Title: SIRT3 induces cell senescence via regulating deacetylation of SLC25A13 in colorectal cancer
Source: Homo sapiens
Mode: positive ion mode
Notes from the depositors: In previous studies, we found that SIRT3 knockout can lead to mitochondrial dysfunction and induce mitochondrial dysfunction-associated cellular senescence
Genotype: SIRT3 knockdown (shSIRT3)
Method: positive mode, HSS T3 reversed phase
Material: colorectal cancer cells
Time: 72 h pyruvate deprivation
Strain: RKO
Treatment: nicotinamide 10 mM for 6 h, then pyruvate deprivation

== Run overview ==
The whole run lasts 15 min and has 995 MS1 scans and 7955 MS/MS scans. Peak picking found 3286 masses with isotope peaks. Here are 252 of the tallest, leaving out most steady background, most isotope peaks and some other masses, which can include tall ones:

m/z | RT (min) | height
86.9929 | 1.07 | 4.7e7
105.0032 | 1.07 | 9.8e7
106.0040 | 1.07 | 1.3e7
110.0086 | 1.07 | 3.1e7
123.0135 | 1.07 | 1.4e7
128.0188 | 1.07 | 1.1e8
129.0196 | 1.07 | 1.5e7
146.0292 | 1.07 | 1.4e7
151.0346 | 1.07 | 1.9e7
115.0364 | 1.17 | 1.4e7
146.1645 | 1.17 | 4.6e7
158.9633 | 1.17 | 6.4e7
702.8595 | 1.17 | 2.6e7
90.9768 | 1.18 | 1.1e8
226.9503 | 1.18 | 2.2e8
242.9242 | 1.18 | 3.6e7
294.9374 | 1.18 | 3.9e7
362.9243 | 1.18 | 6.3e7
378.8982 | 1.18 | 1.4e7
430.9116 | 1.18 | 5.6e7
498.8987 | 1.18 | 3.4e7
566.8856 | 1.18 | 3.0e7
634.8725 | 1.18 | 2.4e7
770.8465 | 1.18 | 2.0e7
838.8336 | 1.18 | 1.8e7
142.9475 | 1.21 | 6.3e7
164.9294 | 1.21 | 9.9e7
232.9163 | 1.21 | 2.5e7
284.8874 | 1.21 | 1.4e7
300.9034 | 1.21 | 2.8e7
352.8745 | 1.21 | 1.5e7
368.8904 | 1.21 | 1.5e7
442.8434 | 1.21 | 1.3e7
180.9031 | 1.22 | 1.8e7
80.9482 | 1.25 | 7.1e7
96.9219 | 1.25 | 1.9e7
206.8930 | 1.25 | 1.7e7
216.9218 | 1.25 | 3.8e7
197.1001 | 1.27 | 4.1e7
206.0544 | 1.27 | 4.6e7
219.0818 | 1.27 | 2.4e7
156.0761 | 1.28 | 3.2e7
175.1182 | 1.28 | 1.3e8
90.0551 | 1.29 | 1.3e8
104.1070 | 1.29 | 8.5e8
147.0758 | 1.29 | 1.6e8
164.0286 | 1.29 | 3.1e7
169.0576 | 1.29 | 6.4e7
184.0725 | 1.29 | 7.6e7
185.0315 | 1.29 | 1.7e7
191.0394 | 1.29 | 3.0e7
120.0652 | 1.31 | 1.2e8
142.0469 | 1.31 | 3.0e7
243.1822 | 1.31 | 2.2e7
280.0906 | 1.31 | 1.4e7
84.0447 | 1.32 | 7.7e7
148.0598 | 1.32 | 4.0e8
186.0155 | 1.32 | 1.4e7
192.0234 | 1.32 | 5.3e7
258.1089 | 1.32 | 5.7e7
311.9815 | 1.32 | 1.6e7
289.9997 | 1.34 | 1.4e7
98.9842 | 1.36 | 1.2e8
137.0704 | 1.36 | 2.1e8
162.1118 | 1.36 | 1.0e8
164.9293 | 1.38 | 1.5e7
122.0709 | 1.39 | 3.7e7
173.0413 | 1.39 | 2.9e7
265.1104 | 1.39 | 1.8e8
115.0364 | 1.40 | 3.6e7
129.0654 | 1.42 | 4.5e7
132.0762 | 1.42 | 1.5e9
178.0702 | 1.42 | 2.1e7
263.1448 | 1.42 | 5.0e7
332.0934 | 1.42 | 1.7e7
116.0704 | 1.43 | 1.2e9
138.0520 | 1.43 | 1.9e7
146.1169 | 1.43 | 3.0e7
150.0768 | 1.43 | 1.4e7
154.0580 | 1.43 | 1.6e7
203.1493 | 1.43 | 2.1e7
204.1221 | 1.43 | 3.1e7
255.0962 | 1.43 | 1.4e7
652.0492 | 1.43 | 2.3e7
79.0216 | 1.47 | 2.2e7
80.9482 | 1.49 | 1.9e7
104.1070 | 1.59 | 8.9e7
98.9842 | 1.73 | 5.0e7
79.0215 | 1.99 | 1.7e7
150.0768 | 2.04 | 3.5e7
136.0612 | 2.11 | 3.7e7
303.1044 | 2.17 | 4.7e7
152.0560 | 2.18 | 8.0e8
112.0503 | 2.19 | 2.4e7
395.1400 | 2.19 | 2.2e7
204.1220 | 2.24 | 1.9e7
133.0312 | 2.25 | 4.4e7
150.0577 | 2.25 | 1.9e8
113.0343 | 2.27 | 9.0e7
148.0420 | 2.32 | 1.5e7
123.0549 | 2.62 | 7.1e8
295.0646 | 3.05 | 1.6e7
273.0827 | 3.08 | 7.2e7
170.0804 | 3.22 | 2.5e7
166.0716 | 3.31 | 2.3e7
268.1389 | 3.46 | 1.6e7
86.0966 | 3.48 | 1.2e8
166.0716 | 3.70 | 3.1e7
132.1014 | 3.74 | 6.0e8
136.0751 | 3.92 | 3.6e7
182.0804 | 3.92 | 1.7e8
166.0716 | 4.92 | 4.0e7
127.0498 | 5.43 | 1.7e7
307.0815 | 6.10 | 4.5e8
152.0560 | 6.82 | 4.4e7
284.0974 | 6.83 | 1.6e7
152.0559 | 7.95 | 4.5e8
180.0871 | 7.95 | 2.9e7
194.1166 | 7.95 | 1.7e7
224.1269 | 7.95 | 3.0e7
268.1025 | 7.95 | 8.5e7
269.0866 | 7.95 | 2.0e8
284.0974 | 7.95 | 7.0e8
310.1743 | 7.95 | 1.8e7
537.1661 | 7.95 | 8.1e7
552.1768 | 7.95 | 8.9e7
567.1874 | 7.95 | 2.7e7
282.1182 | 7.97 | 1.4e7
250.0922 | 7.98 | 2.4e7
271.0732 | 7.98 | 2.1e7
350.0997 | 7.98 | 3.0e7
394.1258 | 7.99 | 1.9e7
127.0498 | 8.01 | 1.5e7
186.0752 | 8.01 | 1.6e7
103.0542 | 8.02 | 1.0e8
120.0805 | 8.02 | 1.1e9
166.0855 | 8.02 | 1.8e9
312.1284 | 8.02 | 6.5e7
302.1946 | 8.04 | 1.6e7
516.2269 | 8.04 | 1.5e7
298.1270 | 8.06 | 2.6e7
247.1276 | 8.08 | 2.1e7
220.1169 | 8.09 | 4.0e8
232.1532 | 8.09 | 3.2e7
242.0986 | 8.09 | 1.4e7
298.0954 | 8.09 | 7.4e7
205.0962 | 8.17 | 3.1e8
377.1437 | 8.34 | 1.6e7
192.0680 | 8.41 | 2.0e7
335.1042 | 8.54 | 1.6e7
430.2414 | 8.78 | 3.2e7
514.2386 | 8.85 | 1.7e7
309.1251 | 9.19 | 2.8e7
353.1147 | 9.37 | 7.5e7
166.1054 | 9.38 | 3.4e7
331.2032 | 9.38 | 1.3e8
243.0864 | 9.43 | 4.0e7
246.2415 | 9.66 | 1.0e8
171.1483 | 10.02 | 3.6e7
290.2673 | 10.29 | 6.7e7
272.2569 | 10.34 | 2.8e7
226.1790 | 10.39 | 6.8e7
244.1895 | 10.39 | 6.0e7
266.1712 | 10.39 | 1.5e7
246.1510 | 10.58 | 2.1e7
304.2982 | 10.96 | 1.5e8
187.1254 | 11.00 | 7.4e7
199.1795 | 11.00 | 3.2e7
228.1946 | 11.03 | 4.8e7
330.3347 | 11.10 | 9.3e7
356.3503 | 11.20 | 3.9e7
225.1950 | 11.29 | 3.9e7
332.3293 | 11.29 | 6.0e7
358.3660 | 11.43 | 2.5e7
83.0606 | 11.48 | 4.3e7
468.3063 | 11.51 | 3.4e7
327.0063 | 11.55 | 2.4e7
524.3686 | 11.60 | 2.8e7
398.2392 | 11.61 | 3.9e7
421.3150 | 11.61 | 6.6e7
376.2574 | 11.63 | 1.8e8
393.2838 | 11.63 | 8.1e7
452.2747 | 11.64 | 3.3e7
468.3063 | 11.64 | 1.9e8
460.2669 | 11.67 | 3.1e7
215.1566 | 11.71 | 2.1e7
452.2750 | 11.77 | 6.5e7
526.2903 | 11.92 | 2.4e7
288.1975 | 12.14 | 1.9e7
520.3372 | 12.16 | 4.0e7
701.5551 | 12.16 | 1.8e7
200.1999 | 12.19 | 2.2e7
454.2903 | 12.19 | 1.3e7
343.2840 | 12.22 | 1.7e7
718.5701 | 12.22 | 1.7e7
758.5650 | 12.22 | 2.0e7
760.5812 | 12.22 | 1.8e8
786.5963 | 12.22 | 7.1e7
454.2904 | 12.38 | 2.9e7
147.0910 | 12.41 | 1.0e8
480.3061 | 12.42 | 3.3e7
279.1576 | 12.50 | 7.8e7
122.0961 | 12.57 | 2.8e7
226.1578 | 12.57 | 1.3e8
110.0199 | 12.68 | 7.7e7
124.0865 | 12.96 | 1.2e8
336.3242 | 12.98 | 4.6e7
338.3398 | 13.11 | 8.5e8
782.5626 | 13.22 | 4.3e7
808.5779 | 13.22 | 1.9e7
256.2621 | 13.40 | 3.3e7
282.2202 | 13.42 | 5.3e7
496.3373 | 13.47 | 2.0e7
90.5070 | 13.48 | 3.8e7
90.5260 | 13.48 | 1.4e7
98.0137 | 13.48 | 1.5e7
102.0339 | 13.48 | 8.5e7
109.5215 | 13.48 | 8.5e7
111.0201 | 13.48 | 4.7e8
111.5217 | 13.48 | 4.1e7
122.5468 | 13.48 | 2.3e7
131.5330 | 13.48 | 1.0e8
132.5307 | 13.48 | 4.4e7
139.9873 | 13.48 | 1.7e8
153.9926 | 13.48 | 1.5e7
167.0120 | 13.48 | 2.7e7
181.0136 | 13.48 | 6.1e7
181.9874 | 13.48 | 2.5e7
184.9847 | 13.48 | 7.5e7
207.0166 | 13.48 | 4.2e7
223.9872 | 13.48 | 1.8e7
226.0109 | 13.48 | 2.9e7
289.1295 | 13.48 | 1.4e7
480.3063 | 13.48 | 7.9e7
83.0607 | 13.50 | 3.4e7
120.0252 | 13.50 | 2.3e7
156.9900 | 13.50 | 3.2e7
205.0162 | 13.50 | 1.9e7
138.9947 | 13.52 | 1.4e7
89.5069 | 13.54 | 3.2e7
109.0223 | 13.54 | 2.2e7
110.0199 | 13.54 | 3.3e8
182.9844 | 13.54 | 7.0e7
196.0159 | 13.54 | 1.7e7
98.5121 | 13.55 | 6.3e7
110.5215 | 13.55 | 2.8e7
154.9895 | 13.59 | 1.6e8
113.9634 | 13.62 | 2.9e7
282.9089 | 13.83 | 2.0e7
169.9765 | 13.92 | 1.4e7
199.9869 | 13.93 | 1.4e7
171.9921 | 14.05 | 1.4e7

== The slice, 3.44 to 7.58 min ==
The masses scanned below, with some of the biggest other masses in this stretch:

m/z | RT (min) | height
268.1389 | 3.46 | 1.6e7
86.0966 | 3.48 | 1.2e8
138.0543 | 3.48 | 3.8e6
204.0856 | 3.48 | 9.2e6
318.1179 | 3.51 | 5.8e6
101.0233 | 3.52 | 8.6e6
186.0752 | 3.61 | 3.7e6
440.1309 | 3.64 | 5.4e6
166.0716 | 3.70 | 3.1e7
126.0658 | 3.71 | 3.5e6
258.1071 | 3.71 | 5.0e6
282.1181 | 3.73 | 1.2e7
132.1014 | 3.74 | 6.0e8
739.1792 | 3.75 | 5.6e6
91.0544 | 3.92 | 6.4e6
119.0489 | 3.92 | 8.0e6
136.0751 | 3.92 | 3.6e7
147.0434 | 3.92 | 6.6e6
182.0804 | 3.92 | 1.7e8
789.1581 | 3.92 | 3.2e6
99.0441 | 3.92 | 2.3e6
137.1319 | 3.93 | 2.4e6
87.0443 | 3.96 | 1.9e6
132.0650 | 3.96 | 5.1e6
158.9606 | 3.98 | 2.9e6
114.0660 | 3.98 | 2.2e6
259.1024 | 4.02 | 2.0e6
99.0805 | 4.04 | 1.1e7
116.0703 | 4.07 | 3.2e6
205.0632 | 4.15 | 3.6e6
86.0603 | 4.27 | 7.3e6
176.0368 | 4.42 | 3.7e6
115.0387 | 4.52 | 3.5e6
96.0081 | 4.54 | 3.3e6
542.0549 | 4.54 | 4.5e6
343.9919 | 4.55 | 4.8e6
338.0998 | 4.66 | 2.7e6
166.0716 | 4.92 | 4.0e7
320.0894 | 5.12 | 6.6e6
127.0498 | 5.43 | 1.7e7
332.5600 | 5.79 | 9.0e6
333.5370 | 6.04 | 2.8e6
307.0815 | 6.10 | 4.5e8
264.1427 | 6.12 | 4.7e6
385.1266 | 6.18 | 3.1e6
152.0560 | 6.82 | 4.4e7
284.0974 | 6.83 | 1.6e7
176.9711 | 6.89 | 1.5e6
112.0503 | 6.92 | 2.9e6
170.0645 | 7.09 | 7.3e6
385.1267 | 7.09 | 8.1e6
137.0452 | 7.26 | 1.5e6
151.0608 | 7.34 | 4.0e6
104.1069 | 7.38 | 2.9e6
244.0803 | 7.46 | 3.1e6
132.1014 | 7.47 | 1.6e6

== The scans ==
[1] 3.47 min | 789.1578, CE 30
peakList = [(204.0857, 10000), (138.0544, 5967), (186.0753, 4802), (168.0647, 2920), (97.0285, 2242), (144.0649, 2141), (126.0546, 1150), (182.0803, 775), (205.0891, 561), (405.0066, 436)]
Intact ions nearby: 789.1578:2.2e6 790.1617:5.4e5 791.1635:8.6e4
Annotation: By mass alone: 144.0649 C6H10NO3+, 138.0544 C7H8NO2+, 126.0546 C6H8NO2+, 97.0285 C5H5O2+.

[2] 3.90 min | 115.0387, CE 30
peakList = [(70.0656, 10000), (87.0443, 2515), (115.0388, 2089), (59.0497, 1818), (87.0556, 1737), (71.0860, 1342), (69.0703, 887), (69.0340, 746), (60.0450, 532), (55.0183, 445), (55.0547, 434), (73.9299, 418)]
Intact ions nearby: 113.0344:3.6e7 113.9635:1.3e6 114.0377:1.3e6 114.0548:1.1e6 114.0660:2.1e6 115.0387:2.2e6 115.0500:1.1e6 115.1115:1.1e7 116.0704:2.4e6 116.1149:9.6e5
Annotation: By mass alone: 87.0443 C4H7O2+. The spectrum may be mixed.

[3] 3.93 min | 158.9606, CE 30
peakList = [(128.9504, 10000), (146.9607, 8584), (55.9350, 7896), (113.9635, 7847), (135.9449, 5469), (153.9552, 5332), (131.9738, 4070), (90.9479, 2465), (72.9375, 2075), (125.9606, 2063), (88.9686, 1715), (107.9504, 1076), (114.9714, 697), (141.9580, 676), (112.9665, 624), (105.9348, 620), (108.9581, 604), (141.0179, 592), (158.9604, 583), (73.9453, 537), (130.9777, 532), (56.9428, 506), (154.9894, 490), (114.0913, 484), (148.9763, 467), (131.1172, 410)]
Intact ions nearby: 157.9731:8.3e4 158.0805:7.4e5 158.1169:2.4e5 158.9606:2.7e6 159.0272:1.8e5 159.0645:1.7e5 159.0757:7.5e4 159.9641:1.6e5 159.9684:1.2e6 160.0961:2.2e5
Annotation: Reads as inorganic or metal-containing ion. (p = 0.80)

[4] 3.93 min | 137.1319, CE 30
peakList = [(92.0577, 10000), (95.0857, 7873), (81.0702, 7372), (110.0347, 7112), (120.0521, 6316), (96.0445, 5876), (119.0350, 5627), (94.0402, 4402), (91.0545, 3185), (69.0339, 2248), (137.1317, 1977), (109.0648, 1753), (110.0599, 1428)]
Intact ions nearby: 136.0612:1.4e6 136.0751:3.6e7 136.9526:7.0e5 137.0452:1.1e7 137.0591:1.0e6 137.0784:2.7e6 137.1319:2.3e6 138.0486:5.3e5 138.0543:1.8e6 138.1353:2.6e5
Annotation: Ion formula probably C10H17+. The spectrum may be mixed.

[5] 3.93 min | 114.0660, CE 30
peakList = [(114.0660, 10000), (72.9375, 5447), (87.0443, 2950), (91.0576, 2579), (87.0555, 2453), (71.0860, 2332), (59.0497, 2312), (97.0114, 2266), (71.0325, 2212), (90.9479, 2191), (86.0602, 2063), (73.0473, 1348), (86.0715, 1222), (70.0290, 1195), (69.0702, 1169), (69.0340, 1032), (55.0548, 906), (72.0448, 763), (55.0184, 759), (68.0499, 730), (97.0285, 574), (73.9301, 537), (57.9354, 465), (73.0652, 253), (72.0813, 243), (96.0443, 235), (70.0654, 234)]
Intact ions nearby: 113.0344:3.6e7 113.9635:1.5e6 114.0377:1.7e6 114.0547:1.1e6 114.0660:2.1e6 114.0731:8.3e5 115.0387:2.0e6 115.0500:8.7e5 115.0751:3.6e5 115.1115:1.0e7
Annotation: Ion formula probably C4H8N3O+. A better scan would help confirm this. The spectrum may be mixed.

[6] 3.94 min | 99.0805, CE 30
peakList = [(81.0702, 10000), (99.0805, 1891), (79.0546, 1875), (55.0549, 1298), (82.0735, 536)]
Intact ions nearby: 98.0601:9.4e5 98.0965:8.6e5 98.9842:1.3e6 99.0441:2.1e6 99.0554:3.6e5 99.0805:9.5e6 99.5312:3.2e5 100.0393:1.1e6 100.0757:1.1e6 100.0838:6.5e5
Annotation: Likely formula C6H10O ([M+H]+, ion C6H11O+). (p = 0.79).
Structure candidates for C6H10O [M+H]+, most likely first: 0.25 Cyclohexanone, O=C1CCCCC1 | 0.08 3-methylcyclopentanone, CC1CCC(=O)C1 | 0.07 4-hexen-3-one, CC=CC(=O)CC | 0.60 none of these
Assigned peaks: 55.0549 C4H7+ | 81.0702 C6H9+ | 99.0805 precursor

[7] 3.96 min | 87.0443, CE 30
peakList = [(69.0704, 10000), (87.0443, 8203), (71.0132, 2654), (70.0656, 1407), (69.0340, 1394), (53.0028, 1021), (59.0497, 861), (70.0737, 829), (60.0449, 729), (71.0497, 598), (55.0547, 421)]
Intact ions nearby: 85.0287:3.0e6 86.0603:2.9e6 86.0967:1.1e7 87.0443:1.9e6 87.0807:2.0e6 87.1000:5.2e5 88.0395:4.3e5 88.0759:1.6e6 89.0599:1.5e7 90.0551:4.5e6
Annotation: By mass alone: 71.0132 C3H3O2+, 69.0340 C4H5O+. The spectrum may be mixed.

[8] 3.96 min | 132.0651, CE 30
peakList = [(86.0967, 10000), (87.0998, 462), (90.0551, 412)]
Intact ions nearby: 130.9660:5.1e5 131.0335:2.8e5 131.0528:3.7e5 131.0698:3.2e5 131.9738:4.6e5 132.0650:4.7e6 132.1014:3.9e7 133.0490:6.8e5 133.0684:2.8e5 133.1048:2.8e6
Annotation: Ion formula probably C5H10NO3+. Another ion of the same compound would help confirm this. Much of the strong signal is not assigned to this ion. The spectrum may be mixed.

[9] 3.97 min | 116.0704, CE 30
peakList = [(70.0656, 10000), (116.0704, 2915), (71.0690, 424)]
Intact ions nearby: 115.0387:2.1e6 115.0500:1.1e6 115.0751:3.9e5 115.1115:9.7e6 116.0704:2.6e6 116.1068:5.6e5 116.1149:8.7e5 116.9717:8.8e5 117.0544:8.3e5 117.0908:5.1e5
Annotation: Likely Proline, O=C(O)C1CCCN1 (C5H9NO2, [M+H]+). (p = 0.88). Class: Carboxylic acids and derivatives.
Structure candidates for C5H9NO2 [M+H]+, most likely first: 0.88 Proline, O=C(O)C1CCCN1 | 0.12 none of these
Assigned peaks: 70.0656 C4H8N+ pyrrolinium (proline/pyrrolidine immonium) | 116.0704 precursor

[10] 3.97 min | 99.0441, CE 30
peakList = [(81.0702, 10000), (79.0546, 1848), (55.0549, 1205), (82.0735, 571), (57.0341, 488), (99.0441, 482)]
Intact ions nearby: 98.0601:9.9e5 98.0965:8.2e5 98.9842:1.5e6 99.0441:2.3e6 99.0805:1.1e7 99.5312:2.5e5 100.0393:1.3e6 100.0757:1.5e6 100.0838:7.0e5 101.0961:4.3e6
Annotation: Likely formula C5H6O2 ([M+H]+, ion C5H7O2+). Much of the strong signal is not assigned to this ion. The spectrum may be mixed.

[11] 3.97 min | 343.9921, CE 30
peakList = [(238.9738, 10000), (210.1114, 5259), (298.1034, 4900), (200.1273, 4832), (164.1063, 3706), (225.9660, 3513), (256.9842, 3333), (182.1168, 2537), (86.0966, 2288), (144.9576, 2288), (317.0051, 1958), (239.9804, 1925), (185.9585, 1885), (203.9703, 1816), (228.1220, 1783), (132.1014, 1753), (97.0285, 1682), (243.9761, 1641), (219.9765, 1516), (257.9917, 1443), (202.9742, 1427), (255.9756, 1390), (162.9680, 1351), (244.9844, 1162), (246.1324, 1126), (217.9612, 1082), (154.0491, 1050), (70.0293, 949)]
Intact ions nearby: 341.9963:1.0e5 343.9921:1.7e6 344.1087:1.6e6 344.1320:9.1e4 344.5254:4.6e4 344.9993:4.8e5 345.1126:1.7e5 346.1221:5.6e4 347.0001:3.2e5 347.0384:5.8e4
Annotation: By mass alone: 132.1014 C6H14NO2+, 97.0285 C5H5O2+, 86.0966 C5H12N+. The spectrum may be mixed.

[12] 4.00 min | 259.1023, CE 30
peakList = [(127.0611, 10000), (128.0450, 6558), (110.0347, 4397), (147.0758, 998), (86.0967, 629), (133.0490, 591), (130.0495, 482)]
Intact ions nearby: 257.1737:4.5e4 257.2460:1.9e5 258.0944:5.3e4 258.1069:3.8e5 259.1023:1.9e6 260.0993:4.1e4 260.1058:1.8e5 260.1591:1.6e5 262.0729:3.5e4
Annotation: Putatively Acadesine (C9H14N4O5, [M+H]+): n1cn(C2OC(CO)C(O)C2O)c(N)c1C(=N)O Stereochemistry is not determined. Compound class: Imidazole ribonucleosides and ribonucleotides.
Assigned peaks: 110.0347 C4H4N3O+ | 127.0611 C4H7N4O+ (*n1cnc(C(=N)O)c1N) | 128.0450 C4H6N3O2+ | 133.0490 C5H9O4+ (*C1OC(CO)C(O)C1O)

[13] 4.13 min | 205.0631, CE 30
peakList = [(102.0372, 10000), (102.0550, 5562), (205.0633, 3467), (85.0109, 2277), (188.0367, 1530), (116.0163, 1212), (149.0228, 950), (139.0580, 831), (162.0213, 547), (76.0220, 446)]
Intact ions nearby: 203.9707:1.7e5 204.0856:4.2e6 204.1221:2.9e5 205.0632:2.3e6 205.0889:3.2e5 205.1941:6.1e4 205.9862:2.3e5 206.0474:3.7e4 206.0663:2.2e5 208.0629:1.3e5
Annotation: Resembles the [M+H]+ spectrum of Cys-gly (NC(CS)C(O)=NCC(=O)O, m/z 179.0485); the precursor differs by +C2H2. That gives C7H12N2O3S ([M+H]+). The scaffold is a hypothesis.
Assigned peaks: 76.0220 C2H6NS+ | 85.0109 C4H5S+ | 102.0372 C4H8NS+ | 102.0550 C4H8NO2+ | 116.0163 C4H6NOS+ | 162.0213 C5H8NO3S+ | 188.0367 C7H10NO3S+ | 205.0633 precursor

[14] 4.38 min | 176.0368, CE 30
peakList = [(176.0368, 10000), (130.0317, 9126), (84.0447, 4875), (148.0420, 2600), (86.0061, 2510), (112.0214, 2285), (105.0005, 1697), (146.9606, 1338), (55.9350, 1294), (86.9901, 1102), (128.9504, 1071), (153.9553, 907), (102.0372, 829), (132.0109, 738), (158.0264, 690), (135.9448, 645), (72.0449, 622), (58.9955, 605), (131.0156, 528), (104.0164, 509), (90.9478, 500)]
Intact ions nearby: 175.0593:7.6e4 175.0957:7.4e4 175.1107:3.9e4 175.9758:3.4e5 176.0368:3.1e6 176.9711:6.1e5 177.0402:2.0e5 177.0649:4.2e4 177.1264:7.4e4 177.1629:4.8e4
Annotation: Ion formula probably C6H10NO3S+. (p = 0.90). Class: Carboxylic acids and derivatives.
Assigned peaks: 58.9955 C2H3S+ | 72.0449 C3H6NO+ | 84.0447 C4H6NO+ | 86.0061 C3H4NS+ | 86.9901 C3H3OS+ | 102.0372 C4H8NS+ | 104.0164 C3H6NOS+ | 105.0005 C3H5O2S+ | 112.0214 C5H6NS+ | 130.0317 C5H8NOS+ | 131.0156 C5H7O2S+ | 132.0109 C4H6NO2S+ | 148.0420 C5H10NO2S+ | 158.0264 C6H8NO2S+ | 176.0368 precursor

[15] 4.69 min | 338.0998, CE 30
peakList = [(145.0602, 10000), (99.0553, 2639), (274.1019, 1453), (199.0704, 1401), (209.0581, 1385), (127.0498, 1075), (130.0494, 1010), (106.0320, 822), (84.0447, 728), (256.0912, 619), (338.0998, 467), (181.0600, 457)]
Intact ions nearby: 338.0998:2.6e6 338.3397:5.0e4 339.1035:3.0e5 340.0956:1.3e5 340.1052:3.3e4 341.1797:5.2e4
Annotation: Likely formula C11H19N3O7S ([M+H]+, ion C11H20N3O7S+). (p = 1.00). Class: Carboxylic acids and derivatives.
Assigned peaks: 84.0447 C4H6NO+ | 99.0553 C4H7N2O+ | 106.0320 C3H8NOS+ | 127.0498 C5H7N2O2+ | 130.0494 C5H8NO3+ | 145.0602 C5H9N2O3+ | 181.0600 C8H9N2O3+ | 199.0704 C8H11N2O4+ | 209.0581 C6H13N2O4S+ | 338.0998 precursor

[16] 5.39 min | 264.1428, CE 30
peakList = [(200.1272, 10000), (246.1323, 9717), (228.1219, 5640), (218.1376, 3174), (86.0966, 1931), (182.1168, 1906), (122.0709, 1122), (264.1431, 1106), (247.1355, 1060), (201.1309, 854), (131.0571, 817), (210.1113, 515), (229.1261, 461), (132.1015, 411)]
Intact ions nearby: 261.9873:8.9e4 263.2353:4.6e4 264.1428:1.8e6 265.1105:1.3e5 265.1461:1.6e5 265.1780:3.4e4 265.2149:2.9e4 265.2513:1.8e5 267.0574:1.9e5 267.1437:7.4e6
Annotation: Likely formula C11H21NO6 ([M+H]+, ion C11H22NO6+). (p = 0.99). Class: Carboxylic acids and derivatives.
Structure candidates for C11H21NO6 [M+H]+, most likely first: 0.19 CC(C)CC(NCC(=O)C(O)C(O)CO)C(=O)O | 0.06 CC(C)CC(NCC1(O)OCC(O)C1O)C(=O)O (in silico) | 0.75 none of these
Assigned peaks: 86.0966 C5H12N+ | 132.1015 C6H14NO2+ | 182.1168 C10H16NO2+ | 200.1272 C10H18NO3+ | 210.1113 C11H16NO3+ | 218.1376 C10H20NO4+ | 228.1219 C11H18NO4+ | 246.1323 C11H20NO5+ | 264.1431 precursor

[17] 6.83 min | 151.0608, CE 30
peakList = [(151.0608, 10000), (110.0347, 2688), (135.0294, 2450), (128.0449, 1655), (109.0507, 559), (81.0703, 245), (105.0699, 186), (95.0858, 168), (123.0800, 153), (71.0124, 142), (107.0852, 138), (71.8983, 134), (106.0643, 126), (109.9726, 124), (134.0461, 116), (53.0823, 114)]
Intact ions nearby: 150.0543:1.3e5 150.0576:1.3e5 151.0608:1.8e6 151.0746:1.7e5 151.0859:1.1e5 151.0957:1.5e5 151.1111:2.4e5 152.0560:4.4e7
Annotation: Composition C6H7N4O+; not identified further. May be an in-source fragment. (p = 0.96).
Assigned peaks: 109.0507 C4H5N4+ | 110.0347 C4H4N3O+ | 135.0294 C5H3N4O+ | 151.0608 precursor

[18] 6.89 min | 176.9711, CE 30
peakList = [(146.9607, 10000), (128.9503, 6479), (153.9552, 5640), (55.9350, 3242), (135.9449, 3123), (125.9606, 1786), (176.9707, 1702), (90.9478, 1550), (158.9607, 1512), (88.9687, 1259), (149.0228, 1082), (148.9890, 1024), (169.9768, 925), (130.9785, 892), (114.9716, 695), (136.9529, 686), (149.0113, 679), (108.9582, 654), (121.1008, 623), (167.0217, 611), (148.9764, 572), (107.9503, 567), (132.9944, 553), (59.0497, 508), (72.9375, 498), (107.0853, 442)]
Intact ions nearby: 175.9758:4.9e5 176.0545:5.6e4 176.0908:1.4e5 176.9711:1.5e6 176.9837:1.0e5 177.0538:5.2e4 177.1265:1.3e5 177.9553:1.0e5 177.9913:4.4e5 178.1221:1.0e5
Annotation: Reads as inorganic or metal-containing ion. (p = 0.80)

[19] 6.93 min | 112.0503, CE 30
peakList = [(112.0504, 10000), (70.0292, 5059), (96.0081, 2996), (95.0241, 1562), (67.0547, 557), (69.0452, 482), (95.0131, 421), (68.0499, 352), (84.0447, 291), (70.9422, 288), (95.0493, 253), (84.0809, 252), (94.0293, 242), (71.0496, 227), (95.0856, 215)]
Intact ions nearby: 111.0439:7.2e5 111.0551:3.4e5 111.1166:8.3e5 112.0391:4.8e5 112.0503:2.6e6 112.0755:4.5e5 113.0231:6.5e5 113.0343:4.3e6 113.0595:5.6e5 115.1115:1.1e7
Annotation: Likely formula C4H5N3O ([M+H]+, ion C4H6N3O+). (p = 0.95). Class: Diazines.
Structure candidates for C4H5N3O [M+H]+, most likely first: 0.35 Cytosine, N=c1ccnc(O)[nH]1 | 0.04 Isocytosine, Nc1nc(=O)cc[nH]1 | 0.61 none of these
Assigned peaks: 69.0452 C3H5N2+ | 70.0292 C3H4NO+ | 95.0241 C4H3N2O+ | 112.0504 precursor

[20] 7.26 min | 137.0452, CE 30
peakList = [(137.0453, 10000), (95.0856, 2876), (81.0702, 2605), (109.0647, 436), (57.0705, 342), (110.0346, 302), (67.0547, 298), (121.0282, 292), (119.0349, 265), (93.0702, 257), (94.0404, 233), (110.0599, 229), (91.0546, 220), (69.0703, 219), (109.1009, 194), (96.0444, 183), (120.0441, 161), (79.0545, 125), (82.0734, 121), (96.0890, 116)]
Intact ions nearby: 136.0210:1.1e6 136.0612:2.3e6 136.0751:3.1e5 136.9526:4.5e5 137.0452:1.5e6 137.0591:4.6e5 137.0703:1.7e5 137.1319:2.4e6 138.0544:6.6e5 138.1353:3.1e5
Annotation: Composition C5H5N4O+; not identified further. The spectrum may be mixed.

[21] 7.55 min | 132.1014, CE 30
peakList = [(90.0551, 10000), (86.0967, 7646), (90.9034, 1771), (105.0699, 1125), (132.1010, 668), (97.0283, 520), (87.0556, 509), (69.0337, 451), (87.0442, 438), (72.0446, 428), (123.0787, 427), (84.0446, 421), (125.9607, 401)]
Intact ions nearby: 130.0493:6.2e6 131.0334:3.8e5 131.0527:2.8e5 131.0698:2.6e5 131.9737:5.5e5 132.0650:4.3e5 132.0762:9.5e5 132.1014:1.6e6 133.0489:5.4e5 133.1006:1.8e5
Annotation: [M+H]+ of C6H13NO2; a weak lead is Leucine, CC(C)CC(N)C(=O)O or something close to it. (p = 0.65) Class: Carboxylic acids and derivatives. The spectrum may be mixed.
Assigned peaks: 69.0337 C4H5O+ | 72.0446 C3H6NO+ | 84.0446 C4H6NO+ | 86.0967 C5H12N+ | 87.0442 C4H7O2+ | 90.0551 C3H8NO2+ | 132.1010 precursor

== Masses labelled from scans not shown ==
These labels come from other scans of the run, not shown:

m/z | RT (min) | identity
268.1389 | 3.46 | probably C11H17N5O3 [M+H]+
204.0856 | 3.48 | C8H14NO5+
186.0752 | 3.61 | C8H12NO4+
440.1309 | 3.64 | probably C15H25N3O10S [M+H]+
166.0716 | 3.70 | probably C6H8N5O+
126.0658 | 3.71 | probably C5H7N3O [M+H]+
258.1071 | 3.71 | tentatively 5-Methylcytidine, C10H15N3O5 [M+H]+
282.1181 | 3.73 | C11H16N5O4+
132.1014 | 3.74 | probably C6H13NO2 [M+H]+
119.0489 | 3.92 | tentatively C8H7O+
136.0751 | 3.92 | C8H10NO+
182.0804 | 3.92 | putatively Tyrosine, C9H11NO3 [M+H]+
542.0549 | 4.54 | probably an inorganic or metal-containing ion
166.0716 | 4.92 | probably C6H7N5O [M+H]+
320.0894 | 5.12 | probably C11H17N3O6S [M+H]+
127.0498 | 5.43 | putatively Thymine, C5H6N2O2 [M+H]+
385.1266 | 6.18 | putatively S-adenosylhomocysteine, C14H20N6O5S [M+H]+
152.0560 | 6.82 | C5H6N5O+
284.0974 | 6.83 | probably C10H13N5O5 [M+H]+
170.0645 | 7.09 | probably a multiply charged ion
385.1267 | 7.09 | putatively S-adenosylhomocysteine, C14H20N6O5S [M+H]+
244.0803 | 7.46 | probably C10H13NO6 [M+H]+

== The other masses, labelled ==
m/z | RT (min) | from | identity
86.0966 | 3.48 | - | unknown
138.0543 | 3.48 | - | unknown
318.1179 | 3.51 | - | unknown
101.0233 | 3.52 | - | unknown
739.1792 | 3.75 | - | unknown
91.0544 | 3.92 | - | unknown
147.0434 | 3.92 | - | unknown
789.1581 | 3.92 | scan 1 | unknown
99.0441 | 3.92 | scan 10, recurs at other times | probably C5H6O2 [M+H]+ (the spectrum may be mixed) (perhaps background, or a peak's tail)
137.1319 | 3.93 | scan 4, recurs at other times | tentatively C10H17+ (the spectrum may be mixed) (perhaps background, or a peak's tail)
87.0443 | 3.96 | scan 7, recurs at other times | unknown (perhaps background, or a peak's tail)
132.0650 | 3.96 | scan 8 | tentatively C5H10NO3+ (the spectrum may be mixed)
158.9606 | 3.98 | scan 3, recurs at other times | probably an inorganic or metal-containing ion (perhaps background, or a peak's tail)
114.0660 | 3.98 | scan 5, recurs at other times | tentatively C4H8N3O+ (the spectrum may be mixed) (perhaps background, or a peak's tail)
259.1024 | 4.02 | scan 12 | putatively Acadesine, C9H14N4O5 [M+H]+
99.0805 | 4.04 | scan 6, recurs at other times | probably C6H10O [M+H]+ (perhaps background, or a peak's tail)
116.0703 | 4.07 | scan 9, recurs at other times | likely Proline, C5H9NO2 [M+H]+ (perhaps background, or a peak's tail)
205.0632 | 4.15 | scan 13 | probably C7H12N2O3S [M+H]+
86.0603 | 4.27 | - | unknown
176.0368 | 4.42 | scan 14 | tentatively C6H10NO3S+
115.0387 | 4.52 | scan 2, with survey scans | probably an isotope peak of 113.0344
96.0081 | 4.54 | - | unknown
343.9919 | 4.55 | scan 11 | unknown
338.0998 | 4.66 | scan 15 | probably C11H19N3O7S [M+H]+
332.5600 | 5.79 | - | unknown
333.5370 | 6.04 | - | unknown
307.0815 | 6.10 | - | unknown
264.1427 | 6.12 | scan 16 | probably C11H21NO6 [M+H]+
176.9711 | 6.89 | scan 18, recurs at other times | probably an inorganic or metal-containing ion (perhaps background, or a peak's tail)
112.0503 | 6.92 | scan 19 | probably C4H5N3O [M+H]+
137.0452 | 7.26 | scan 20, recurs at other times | probably C5H5N4O+ (the spectrum may be mixed) (perhaps background, or a peak's tail)
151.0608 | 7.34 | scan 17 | probably C6H7N4O+
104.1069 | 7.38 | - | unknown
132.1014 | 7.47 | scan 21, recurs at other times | tentatively Leucine or an isomer, C6H13NO2 [M+H]+ (the spectrum may be mixed) (perhaps background, or a peak's tail)